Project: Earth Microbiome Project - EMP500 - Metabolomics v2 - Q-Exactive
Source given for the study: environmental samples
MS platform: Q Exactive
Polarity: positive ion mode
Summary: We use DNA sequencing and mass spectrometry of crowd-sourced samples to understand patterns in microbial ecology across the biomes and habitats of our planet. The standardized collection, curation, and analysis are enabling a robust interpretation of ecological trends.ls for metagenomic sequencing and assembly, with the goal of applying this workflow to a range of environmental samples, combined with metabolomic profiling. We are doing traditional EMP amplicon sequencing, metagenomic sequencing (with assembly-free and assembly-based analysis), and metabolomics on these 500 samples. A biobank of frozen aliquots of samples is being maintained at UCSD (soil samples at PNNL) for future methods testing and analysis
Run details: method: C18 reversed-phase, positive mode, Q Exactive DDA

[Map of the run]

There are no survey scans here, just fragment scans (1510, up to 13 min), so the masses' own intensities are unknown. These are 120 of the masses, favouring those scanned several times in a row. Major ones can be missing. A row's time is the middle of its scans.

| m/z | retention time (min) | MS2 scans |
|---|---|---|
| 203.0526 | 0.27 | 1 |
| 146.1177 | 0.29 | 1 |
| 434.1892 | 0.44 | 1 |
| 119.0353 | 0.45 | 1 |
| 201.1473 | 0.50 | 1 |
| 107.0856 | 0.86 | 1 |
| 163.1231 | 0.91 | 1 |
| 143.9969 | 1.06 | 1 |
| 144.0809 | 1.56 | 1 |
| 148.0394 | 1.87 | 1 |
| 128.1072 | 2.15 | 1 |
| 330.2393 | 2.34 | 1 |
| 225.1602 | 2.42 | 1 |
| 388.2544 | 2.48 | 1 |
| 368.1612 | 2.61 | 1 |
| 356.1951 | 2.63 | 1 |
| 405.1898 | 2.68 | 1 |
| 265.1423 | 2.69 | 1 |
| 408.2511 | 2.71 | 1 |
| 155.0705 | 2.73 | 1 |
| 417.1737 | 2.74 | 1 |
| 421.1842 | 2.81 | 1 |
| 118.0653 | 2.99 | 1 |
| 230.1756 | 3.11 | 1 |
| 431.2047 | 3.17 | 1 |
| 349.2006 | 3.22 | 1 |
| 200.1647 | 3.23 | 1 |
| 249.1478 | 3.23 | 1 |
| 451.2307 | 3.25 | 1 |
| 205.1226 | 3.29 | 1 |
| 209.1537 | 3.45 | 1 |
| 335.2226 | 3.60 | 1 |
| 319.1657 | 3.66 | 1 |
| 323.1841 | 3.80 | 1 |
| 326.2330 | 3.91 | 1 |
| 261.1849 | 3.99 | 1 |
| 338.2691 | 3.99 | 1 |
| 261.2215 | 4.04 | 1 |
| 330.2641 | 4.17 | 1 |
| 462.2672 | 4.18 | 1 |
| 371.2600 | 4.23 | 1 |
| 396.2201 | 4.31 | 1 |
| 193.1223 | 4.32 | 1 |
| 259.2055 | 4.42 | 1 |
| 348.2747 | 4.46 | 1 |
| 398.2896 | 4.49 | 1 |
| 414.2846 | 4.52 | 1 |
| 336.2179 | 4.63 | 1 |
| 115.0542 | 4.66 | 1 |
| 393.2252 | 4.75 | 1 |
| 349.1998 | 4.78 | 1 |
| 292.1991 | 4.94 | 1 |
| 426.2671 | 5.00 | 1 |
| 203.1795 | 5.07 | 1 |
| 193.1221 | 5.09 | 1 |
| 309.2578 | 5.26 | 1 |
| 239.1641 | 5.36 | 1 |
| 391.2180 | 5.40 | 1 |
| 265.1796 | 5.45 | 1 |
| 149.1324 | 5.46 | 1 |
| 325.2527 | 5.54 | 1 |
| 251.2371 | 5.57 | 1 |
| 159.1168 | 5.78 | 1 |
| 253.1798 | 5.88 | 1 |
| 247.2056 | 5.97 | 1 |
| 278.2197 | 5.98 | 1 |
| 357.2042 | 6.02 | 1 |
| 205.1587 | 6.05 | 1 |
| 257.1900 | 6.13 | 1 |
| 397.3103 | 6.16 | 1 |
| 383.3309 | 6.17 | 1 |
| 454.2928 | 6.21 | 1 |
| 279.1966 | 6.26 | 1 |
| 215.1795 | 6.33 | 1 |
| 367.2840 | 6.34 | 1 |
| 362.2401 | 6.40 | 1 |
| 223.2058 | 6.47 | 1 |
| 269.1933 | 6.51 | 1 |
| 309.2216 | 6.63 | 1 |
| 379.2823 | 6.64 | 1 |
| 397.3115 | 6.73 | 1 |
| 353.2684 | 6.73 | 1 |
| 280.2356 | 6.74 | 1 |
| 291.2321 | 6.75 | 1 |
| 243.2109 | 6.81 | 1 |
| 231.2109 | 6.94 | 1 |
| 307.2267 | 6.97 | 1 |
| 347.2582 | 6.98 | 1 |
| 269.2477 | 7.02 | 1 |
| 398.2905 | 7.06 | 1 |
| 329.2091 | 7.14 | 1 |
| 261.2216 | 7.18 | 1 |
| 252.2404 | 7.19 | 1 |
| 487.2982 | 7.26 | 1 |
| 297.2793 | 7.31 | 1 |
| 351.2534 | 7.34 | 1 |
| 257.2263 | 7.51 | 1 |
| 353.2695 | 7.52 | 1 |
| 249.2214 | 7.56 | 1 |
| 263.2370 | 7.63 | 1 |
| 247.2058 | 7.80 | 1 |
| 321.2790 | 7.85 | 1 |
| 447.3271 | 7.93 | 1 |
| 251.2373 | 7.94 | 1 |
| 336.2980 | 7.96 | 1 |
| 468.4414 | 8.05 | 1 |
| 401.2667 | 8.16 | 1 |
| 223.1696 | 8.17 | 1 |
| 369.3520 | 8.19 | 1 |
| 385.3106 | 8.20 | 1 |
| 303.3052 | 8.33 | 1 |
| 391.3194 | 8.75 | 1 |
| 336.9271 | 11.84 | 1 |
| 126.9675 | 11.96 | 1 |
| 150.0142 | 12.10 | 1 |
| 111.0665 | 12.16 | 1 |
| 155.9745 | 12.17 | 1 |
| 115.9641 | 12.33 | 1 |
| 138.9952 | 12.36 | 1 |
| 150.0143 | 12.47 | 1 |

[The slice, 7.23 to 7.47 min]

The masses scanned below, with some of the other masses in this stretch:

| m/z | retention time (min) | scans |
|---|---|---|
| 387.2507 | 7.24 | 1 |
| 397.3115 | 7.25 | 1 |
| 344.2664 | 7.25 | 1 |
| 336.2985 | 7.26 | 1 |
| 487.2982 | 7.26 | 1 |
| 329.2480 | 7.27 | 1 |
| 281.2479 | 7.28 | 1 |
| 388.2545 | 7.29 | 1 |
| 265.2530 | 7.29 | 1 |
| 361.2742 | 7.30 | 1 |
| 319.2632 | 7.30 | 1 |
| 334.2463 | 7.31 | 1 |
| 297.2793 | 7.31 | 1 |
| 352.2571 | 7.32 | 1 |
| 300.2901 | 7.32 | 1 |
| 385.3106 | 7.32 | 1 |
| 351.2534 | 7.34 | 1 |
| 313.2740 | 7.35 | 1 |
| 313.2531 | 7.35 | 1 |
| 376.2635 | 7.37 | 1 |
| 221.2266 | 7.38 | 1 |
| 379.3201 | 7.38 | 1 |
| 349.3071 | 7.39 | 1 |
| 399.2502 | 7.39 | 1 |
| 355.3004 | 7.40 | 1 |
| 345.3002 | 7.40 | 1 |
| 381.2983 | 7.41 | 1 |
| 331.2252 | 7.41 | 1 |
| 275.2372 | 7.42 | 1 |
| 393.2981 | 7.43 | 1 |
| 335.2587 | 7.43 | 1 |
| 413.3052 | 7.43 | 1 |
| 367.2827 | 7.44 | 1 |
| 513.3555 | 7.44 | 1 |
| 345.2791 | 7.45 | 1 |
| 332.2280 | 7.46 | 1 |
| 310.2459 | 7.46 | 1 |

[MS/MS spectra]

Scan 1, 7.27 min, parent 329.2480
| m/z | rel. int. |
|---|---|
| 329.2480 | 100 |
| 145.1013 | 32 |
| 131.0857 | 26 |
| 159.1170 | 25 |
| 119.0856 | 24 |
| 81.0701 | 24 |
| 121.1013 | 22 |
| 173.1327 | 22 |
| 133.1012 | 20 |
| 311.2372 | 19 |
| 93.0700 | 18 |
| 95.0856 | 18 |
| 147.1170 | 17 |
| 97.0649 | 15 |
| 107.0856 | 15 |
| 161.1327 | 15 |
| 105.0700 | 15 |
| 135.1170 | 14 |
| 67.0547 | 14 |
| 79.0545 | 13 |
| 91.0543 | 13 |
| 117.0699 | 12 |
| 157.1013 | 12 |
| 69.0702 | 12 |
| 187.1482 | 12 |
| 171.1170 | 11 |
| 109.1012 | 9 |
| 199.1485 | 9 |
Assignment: [M+H]+ of FA 22:6, C22H32O2; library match, given at the level the spectrum supports. Double-bond position and branching are not determined.
Peak formulas, by exact mass: 67.0547 C5H7+; 69.0702 C5H9+; 79.0545 C6H7+; 81.0701 C6H9+; 91.0543 C7H7+; 93.0700 C7H9+; 95.0856 C7H11+; 105.0700 C8H9+; 107.0856 C8H11+; 109.1012 C8H13+; 117.0699 C9H9+; 119.0856 C9H11+; 157.1013 C12H13+; 161.1327 C12H17+; 171.1170 C13H15+; 173.1327 C13H17+; 187.1482 C14H19+; 199.1485 C15H19+; 311.2372 C22H31O+; 329.2480 C22H33O2+ (precursor)

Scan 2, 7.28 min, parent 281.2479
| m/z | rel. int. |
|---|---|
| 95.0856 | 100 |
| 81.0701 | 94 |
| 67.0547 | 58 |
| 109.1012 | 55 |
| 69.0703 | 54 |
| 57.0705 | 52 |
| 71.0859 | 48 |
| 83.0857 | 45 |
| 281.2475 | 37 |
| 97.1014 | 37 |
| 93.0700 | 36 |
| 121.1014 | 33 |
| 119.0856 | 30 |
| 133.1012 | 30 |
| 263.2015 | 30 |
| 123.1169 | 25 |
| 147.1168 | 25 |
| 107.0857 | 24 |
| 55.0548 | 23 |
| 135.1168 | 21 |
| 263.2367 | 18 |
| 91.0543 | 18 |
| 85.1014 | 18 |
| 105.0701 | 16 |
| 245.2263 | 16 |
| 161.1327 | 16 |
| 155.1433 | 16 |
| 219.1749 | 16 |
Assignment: Ion formula C18H33O2+; adduct and structure open.
Peak formulas, by exact mass: 55.0548 C4H7+; 57.0705 C4H9+; 67.0547 C5H7+; 69.0703 C5H9+; 71.0859 C5H11+; 81.0701 C6H9+; 83.0857 C6H11+; 85.1014 C6H13+; 91.0543 C7H7+; 93.0700 C7H9+; 95.0856 C7H11+; 97.1014 C7H13+; 105.0701 C8H9+; 107.0857 C8H11+; 109.1012 C8H13+; 119.0856 C9H11+; 123.1169 C9H15+; 155.1433 C10H19O+; 219.1749 C15H23O+; 245.2263 C18H29+; 263.2367 C18H31O+; 281.2475 C18H33O2+ (precursor)

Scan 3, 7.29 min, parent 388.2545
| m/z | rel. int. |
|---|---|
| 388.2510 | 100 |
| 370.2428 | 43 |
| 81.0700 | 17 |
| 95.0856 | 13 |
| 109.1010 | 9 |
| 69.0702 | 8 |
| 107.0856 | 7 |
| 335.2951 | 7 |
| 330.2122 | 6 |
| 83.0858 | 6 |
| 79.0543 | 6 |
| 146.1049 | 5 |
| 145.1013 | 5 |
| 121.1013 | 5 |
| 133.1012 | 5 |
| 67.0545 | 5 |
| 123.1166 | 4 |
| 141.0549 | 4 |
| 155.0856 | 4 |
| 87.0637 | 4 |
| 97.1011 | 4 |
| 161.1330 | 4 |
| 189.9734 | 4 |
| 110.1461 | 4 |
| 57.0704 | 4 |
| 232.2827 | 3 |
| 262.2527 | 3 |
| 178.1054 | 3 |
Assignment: Likely formula C22H36O4 ([M+Na]+, ion C22H36NaO4+). What was isolated is the M+1 isotope of that ion.

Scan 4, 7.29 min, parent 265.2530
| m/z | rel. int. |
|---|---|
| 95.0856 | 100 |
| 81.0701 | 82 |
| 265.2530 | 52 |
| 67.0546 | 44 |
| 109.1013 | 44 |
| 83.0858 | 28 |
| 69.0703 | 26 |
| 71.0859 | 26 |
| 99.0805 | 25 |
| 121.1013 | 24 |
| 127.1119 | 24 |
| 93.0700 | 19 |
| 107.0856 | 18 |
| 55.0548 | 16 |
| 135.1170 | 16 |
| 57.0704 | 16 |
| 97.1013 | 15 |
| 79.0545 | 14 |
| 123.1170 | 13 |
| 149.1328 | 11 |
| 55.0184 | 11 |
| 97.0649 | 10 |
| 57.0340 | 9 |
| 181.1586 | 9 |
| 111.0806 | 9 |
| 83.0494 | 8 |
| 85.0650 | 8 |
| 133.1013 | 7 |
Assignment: Ion formula C18H33O+; adduct and structure open. Likely class: Fatty Acyls.
Peak formulas, by exact mass: 55.0184 C3H3O+; 55.0548 C4H7+; 57.0340 C3H5O+; 57.0704 C4H9+; 67.0546 C5H7+; 69.0703 C5H9+; 71.0859 C5H11+; 79.0545 C6H7+; 81.0701 C6H9+; 83.0494 C5H7O+; 83.0858 C6H11+; 85.0650 C5H9O+; 93.0700 C7H9+; 95.0856 C7H11+; 97.0649 C6H9O+; 97.1013 C7H13+; 99.0805 C6H11O+; 107.0856 C8H11+; 109.1013 C8H13+; 111.0806 C7H11O+; 123.1170 C9H15+; 127.1119 C8H15O+; 149.1328 C11H17+; 181.1586 C12H21O+; 265.2530 C18H33O+ (precursor)

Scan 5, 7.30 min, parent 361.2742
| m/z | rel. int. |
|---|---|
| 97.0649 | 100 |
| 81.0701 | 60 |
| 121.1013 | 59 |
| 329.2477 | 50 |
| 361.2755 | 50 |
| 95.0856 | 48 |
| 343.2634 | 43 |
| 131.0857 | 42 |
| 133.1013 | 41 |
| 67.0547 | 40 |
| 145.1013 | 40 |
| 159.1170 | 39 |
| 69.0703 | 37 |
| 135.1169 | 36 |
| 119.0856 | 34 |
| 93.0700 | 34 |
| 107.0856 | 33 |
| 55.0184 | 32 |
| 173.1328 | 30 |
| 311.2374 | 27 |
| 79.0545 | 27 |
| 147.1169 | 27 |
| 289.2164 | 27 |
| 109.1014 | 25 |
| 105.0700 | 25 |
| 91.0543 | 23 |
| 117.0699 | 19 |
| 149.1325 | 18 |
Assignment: Ion formula C23H37O3+; adduct and structure open.
Peak formulas, by exact mass: 55.0184 C3H3O+; 67.0547 C5H7+; 69.0703 C5H9+; 79.0545 C6H7+; 81.0701 C6H9+; 91.0543 C7H7+; 93.0700 C7H9+; 95.0856 C7H11+; 97.0649 C6H9O+; 105.0700 C8H9+; 107.0856 C8H11+; 109.1014 C8H13+; 117.0699 C9H9+; 119.0856 C9H11+; 149.1325 C11H17+; 173.1328 C13H17+; 289.2164 C19H29O2+; 311.2374 C22H31O+; 329.2477 C22H33O2+; 343.2634 C23H35O2+; 361.2755 C23H37O3+ (precursor)

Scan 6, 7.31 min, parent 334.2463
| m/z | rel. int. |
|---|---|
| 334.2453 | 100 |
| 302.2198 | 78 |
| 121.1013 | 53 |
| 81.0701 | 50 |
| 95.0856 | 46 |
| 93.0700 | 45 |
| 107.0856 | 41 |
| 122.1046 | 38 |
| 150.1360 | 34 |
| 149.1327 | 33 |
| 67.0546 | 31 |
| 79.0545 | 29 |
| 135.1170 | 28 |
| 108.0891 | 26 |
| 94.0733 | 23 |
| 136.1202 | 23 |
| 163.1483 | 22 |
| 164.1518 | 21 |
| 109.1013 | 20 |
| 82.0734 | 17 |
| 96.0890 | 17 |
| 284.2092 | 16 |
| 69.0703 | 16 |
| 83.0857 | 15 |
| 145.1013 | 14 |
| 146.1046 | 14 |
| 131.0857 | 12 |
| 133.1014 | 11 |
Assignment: Ion formula C21H33O3+; adduct and structure open. What was isolated is the M+1 isotope of that ion.

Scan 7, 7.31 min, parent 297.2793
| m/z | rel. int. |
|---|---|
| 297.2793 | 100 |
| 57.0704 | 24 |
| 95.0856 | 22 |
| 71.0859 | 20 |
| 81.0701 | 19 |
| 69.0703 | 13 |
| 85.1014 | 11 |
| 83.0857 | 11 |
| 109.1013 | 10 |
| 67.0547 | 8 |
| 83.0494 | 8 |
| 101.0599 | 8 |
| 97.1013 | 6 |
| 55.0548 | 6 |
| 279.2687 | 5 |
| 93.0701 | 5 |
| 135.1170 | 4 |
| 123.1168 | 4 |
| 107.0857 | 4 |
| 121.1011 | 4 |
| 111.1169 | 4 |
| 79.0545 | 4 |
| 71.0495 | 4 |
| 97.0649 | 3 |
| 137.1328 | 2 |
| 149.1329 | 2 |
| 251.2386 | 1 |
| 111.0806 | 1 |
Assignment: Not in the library, but it fragments like FA 22:1 offset by -42.0470 = -C3H6. So [M+H]+ of C19H36O2. Most simply C3H6 fewer (shorter chain), position undetermined. The link is tentative.
Peak formulas, by exact mass: 55.0548 C4H7+; 57.0704 C4H9+; 67.0547 C5H7+; 69.0703 C5H9+; 71.0495 C4H7O+; 71.0859 C5H11+; 79.0545 C6H7+; 81.0701 C6H9+; 83.0494 C5H7O+; 83.0857 C6H11+; 85.1014 C6H13+; 93.0701 C7H9+; 95.0856 C7H11+; 97.0649 C6H9O+; 97.1013 C7H13+; 107.0857 C8H11+; 109.1013 C8H13+; 111.0806 C7H11O+; 111.1169 C8H15+; 123.1168 C9H15+; 137.1328 C10H17+; 149.1329 C11H17+; 279.2687 C19H35O+; 297.2793 C19H37O2+ (precursor)

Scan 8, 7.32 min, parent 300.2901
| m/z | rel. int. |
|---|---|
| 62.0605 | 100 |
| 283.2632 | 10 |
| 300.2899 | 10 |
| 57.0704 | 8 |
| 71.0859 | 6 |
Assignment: Neutral formula C18H37NO2 ([M+H]+); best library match Palmitoylethanolamide, SMILES CCCCCCCCCCCCCCCC(=O)NCCO. In shorthand, NAE 16:0. Chain, branch and double-bond positions are not determined.
Peak formulas, by exact mass: 57.0704 C4H9+; 62.0605 C2H8NO+; 71.0859 C5H11+; 283.2632 C18H35O2+; 300.2899 C18H38NO2+ (precursor)

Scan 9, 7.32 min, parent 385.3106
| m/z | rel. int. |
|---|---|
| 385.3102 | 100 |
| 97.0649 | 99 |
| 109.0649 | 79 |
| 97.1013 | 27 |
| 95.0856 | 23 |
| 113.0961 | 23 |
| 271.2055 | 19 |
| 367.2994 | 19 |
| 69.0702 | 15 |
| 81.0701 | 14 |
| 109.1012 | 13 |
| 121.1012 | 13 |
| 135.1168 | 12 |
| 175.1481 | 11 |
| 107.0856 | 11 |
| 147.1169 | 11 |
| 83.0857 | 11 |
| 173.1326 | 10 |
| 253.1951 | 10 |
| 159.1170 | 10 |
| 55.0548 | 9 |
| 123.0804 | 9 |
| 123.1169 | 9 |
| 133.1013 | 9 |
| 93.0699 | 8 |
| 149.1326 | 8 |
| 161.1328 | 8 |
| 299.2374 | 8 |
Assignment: Ion formula C26H41O2+; adduct and structure open. Likely class: Steroids and steroid derivatives.
Peak formulas, by exact mass: 55.0548 C4H7+; 69.0702 C5H9+; 81.0701 C6H9+; 83.0857 C6H11+; 93.0699 C7H9+; 95.0856 C7H11+; 97.0649 C6H9O+; 97.1013 C7H13+; 107.0856 C8H11+; 109.0649 C7H9O+; 109.1012 C8H13+; 113.0961 C7H13O+; 123.0804 C8H11O+; 123.1169 C9H15+; 149.1326 C11H17+; 161.1328 C12H17+; 173.1326 C13H17+; 175.1481 C13H19+; 253.1951 C19H25+; 271.2055 C19H27O+; 299.2374 C21H31O+; 367.2994 C26H39O+; 385.3102 C26H41O2+ (precursor)

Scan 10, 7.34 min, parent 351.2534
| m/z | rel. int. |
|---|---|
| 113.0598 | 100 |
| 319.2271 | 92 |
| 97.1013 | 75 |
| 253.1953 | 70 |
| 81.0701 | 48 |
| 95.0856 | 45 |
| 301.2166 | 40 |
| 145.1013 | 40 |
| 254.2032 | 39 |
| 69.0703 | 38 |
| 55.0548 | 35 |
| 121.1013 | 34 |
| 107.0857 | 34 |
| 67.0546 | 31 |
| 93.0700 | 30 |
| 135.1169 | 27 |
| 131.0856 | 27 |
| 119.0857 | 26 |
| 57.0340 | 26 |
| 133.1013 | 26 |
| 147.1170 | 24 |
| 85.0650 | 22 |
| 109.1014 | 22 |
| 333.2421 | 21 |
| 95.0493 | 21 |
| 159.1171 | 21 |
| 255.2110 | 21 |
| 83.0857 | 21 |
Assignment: Ion formula C21H35O4+; adduct and structure open.
Structure candidates for C21H34O4 [M+H]+, most likely first: Tetrahydrocorticosterone, CC12CC(O)C3C(CCC4CC(O)CCC43C)C1CCC2C(=O)CO 12%; other 88%
Peak formulas, by exact mass: 55.0548 C4H7+; 57.0340 C3H5O+; 67.0546 C5H7+; 69.0703 C5H9+; 81.0701 C6H9+; 83.0857 C6H11+; 85.0650 C5H9O+; 93.0700 C7H9+; 95.0493 C6H7O+; 95.0856 C7H11+; 97.1013 C7H13+; 107.0857 C8H11+; 109.1014 C8H13+; 113.0598 C6H9O2+; 119.0857 C9H11+; 253.1953 C19H25+; 254.2032 C19H26+•; 255.2110 C19H27+; 301.2166 C20H29O2+; 319.2271 C20H31O3+; 333.2421 C21H33O3+

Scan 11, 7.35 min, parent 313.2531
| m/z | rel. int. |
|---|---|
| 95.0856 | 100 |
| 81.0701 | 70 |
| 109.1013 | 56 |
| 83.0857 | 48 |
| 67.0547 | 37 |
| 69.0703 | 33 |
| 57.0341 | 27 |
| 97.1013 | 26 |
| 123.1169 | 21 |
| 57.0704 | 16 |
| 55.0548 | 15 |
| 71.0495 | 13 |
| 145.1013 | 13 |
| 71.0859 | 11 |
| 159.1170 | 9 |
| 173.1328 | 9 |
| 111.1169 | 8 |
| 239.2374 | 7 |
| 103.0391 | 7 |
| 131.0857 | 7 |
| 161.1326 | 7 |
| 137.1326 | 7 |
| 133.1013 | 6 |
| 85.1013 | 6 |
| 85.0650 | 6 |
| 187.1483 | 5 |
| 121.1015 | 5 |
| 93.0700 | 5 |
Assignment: Ion formula C22H33O+; adduct and structure open.
Peak formulas, by exact mass: 55.0548 C4H7+; 57.0341 C3H5O+; 57.0704 C4H9+; 67.0547 C5H7+; 69.0703 C5H9+; 71.0495 C4H7O+; 71.0859 C5H11+; 81.0701 C6H9+; 83.0857 C6H11+; 85.0650 C5H9O+; 85.1013 C6H13+; 93.0700 C7H9+; 95.0856 C7H11+; 97.1013 C7H13+; 109.1013 C8H13+; 111.1169 C8H15+; 123.1169 C9H15+; 137.1326 C10H17+; 161.1326 C12H17+; 173.1328 C13H17+; 187.1483 C14H19+

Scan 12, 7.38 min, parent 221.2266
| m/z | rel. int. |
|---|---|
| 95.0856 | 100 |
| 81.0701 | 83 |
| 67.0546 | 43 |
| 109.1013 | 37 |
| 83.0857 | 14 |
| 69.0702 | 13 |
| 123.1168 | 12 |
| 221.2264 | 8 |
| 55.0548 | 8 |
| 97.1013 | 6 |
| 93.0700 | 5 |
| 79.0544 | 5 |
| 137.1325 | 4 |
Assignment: Ion formula C16H29+; adduct and structure open.
Peak formulas, by exact mass: 55.0548 C4H7+; 67.0546 C5H7+; 69.0702 C5H9+; 79.0544 C6H7+; 81.0701 C6H9+; 83.0857 C6H11+; 93.0700 C7H9+; 95.0856 C7H11+; 97.1013 C7H13+; 109.1013 C8H13+; 123.1168 C9H15+; 137.1325 C10H17+; 221.2264 C16H29+ (precursor)

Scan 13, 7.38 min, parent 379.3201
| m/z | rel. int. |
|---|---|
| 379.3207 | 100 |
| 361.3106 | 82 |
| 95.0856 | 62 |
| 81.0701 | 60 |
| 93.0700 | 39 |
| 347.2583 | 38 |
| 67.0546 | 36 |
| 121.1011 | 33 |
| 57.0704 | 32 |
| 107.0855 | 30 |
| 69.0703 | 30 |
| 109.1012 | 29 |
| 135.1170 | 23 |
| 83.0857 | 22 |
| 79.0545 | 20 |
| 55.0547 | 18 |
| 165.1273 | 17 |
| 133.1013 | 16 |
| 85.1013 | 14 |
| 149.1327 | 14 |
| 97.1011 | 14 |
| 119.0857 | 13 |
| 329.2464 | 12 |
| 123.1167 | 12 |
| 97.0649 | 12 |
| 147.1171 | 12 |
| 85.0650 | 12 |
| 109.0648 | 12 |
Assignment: Ion formula C24H43O3+; adduct and structure open.
Peak formulas, by exact mass: 55.0547 C4H7+; 57.0704 C4H9+; 67.0546 C5H7+; 69.0703 C5H9+; 79.0545 C6H7+; 81.0701 C6H9+; 83.0857 C6H11+; 85.0650 C5H9O+; 85.1013 C6H13+; 93.0700 C7H9+; 95.0856 C7H11+; 97.0649 C6H9O+; 97.1011 C7H13+; 107.0855 C8H11+; 109.0648 C7H9O+; 109.1012 C8H13+; 119.0857 C9H11+; 123.1167 C9H15+; 149.1327 C11H17+; 165.1273 C11H17O+; 361.3106 C24H41O2+; 379.3207 C24H43O3+ (precursor)

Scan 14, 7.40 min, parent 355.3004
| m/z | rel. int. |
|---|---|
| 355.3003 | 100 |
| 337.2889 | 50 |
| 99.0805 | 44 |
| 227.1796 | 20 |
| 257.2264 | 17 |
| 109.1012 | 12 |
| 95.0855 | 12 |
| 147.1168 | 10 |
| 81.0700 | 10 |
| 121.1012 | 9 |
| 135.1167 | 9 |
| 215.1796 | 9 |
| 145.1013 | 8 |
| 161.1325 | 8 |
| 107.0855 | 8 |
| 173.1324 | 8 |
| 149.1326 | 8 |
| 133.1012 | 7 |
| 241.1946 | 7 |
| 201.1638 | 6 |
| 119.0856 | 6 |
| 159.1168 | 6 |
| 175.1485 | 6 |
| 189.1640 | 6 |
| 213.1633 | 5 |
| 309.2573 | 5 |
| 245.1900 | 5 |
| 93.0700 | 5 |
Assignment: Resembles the [M+H-2H2O]+ spectrum of Lithocholic acid (CC(CCC(=O)O)C1CCC2C3CCC4CC(O)CCC4(C)C3CCC12C, m/z 341.2839); the precursor differs by +CH2. That gives C25H39O+. Likely change: one more CH2 (methylated form or homolog). The formula is firmer than the structure.
Peak formulas, by exact mass: 81.0700 C6H9+; 93.0700 C7H9+; 95.0855 C7H11+; 99.0805 C6H11O+; 107.0855 C8H11+; 109.1012 C8H13+; 119.0856 C9H11+; 149.1326 C11H17+; 161.1325 C12H17+; 173.1324 C13H17+; 175.1485 C13H19+; 189.1640 C14H21+; 201.1638 C15H21+; 213.1633 C16H21+; 215.1796 C16H23+; 227.1796 C17H23+; 241.1946 C18H25+; 245.1900 C17H25O+; 257.2264 C19H29+; 337.2889 C25H37+; 355.3003 C25H39O+ (precursor)

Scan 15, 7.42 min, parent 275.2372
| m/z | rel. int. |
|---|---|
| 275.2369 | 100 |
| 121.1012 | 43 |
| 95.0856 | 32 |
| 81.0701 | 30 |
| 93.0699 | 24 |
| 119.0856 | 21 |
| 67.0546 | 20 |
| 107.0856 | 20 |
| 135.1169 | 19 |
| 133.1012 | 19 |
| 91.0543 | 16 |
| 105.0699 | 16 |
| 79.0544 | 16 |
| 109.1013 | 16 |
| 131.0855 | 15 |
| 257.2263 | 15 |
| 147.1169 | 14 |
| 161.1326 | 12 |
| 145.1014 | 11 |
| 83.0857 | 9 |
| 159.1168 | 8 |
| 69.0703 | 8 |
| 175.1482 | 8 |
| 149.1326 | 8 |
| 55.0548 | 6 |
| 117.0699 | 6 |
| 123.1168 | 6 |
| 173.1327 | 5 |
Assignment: Ion formula C19H31O+; adduct and structure open.
Peak formulas, by exact mass: 55.0548 C4H7+; 67.0546 C5H7+; 69.0703 C5H9+; 79.0544 C6H7+; 81.0701 C6H9+; 83.0857 C6H11+; 91.0543 C7H7+; 93.0699 C7H9+; 95.0856 C7H11+; 105.0699 C8H9+; 107.0856 C8H11+; 109.1013 C8H13+; 117.0699 C9H9+; 119.0856 C9H11+; 123.1168 C9H15+; 149.1326 C11H17+; 161.1326 C12H17+; 173.1327 C13H17+; 175.1482 C13H19+; 257.2263 C19H29+; 275.2369 C19H31O+ (precursor)

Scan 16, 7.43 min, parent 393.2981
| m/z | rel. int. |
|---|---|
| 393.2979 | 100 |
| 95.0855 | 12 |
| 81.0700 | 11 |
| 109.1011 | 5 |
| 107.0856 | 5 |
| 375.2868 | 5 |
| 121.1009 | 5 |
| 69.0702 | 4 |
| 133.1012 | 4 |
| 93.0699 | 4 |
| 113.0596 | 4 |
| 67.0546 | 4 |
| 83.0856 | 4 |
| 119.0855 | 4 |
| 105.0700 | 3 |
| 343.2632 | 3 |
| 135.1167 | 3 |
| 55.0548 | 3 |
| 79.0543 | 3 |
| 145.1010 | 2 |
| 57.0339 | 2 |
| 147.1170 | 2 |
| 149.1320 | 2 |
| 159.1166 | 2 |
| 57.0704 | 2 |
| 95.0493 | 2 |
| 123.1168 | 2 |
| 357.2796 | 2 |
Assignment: Formula C24H40O4 ([M+H]+), rings plus double bonds: 5. No structure assigned.
Peak formulas, by exact mass: 55.0548 C4H7+; 57.0339 C3H5O+; 57.0704 C4H9+; 67.0546 C5H7+; 69.0702 C5H9+; 79.0543 C6H7+; 81.0700 C6H9+; 83.0856 C6H11+; 93.0699 C7H9+; 95.0493 C6H7O+; 95.0855 C7H11+; 105.0700 C8H9+; 107.0856 C8H11+; 109.1011 C8H13+; 113.0596 C6H9O2+; 119.0855 C9H11+; 123.1168 C9H15+; 149.1320 C11H17+; 343.2632 C23H35O2+; 357.2796 C24H37O2+; 393.2979 C24H41O4+ (precursor)

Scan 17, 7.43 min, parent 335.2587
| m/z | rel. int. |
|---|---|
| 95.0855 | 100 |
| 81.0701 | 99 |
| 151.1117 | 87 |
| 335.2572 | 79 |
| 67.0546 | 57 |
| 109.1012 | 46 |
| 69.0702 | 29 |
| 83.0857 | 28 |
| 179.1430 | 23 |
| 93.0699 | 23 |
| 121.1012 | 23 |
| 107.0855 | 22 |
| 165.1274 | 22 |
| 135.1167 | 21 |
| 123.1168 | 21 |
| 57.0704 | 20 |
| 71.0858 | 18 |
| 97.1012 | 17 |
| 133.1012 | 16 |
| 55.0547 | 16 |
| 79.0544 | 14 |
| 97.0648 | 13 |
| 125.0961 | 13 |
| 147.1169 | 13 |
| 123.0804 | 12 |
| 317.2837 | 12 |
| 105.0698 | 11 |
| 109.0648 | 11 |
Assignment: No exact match. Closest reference: FA 20:2;O ([M+H-H2O]+ 307.2632), shifted by +27.9949 (+CO). That gives C21H35O3+. Treat the relationship as a lead only.
Peak formulas, by exact mass: 55.0547 C4H7+; 57.0704 C4H9+; 67.0546 C5H7+; 69.0702 C5H9+; 71.0858 C5H11+; 79.0544 C6H7+; 81.0701 C6H9+; 83.0857 C6H11+; 93.0699 C7H9+; 95.0855 C7H11+; 97.0648 C6H9O+; 97.1012 C7H13+; 105.0698 C8H9+; 107.0855 C8H11+; 109.0648 C7H9O+; 109.1012 C8H13+; 123.0804 C8H11O+; 123.1168 C9H15+; 125.0961 C8H13O+; 151.1117 C10H15O+; 165.1274 C11H17O+; 179.1430 C12H19O+; 335.2572 C21H35O3+ (precursor)

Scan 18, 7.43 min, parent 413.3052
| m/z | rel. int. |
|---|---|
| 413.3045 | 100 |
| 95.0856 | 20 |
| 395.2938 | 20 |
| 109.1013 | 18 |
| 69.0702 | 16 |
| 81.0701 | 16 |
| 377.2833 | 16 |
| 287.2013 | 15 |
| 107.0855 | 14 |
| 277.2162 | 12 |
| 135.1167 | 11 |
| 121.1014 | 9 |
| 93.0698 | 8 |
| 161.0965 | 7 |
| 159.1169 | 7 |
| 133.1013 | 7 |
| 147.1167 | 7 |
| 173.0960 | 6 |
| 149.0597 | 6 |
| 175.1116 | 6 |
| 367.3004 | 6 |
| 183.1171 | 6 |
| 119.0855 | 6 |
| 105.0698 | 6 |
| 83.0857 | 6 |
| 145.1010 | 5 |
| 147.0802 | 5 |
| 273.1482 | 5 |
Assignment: Ion formula C27H41O3+; adduct and structure open.
Peak formulas, by exact mass: 69.0702 C5H9+; 81.0701 C6H9+; 83.0857 C6H11+; 93.0698 C7H9+; 95.0856 C7H11+; 105.0698 C8H9+; 107.0855 C8H11+; 109.1013 C8H13+; 119.0855 C9H11+; 147.0802 C10H11O+; 149.0597 C9H9O2+; 161.0965 C11H13O+; 173.0960 C12H13O+; 175.1116 C12H15O+; 183.1171 C14H15+; 273.1482 C17H21O3+; 277.2162 C18H29O2+; 287.2013 C19H27O2+; 367.3004 C26H39O+; 377.2833 C27H37O+; 395.2938 C27H39O2+; 413.3045 C27H41O3+ (precursor)

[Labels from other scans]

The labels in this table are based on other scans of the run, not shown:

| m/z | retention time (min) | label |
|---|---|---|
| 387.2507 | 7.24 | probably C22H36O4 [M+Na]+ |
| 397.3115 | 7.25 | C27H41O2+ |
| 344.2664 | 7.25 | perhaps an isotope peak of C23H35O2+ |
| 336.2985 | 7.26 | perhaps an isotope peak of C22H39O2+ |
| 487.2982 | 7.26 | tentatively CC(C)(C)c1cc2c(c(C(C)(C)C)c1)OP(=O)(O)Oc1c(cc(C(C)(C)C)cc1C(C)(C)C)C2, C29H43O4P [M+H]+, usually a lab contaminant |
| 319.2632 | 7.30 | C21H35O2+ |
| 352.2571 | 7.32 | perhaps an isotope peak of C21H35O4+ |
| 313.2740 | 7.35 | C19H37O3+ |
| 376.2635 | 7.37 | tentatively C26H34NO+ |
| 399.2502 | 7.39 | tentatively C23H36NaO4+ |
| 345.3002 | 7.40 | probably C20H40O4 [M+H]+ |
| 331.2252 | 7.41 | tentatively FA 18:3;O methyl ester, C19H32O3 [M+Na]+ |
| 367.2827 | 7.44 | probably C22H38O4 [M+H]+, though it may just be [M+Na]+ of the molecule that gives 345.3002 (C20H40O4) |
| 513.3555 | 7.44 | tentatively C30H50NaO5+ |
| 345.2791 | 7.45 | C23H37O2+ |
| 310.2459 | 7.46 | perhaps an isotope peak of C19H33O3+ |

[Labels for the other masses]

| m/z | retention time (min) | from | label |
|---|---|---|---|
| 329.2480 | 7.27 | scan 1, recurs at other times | putatively FA 22:6, C22H32O2 [M+H]+ (perhaps background, or a peak's tail) |
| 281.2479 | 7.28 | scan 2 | C18H33O2+ |
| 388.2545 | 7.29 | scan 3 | perhaps an isotope peak of C22H36NaO4+ |
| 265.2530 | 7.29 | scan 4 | C18H33O+ |
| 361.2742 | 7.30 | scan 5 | C23H37O3+ |
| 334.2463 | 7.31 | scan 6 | perhaps an isotope peak of C21H33O3+ |
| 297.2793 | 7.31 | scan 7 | probably C19H36O2 [M+H]+ |
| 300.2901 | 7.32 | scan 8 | putatively Palmitoylethanolamide or an isomer, C18H37NO2 [M+H]+ |
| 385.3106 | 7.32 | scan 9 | C26H41O2+ |
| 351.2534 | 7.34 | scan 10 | C21H35O4+ |
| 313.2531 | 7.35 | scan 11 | C22H33O+ |
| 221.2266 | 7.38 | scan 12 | C16H29+ |
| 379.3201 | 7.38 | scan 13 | C24H43O3+ |
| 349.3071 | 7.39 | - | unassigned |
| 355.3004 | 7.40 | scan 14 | C25H39O+ |
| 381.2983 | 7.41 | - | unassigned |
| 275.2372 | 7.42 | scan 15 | C19H31O+ |
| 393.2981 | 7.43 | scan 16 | probably C24H40O4 [M+H]+ |
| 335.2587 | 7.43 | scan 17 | C21H35O3+ |
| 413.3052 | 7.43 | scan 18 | C27H41O3+ |
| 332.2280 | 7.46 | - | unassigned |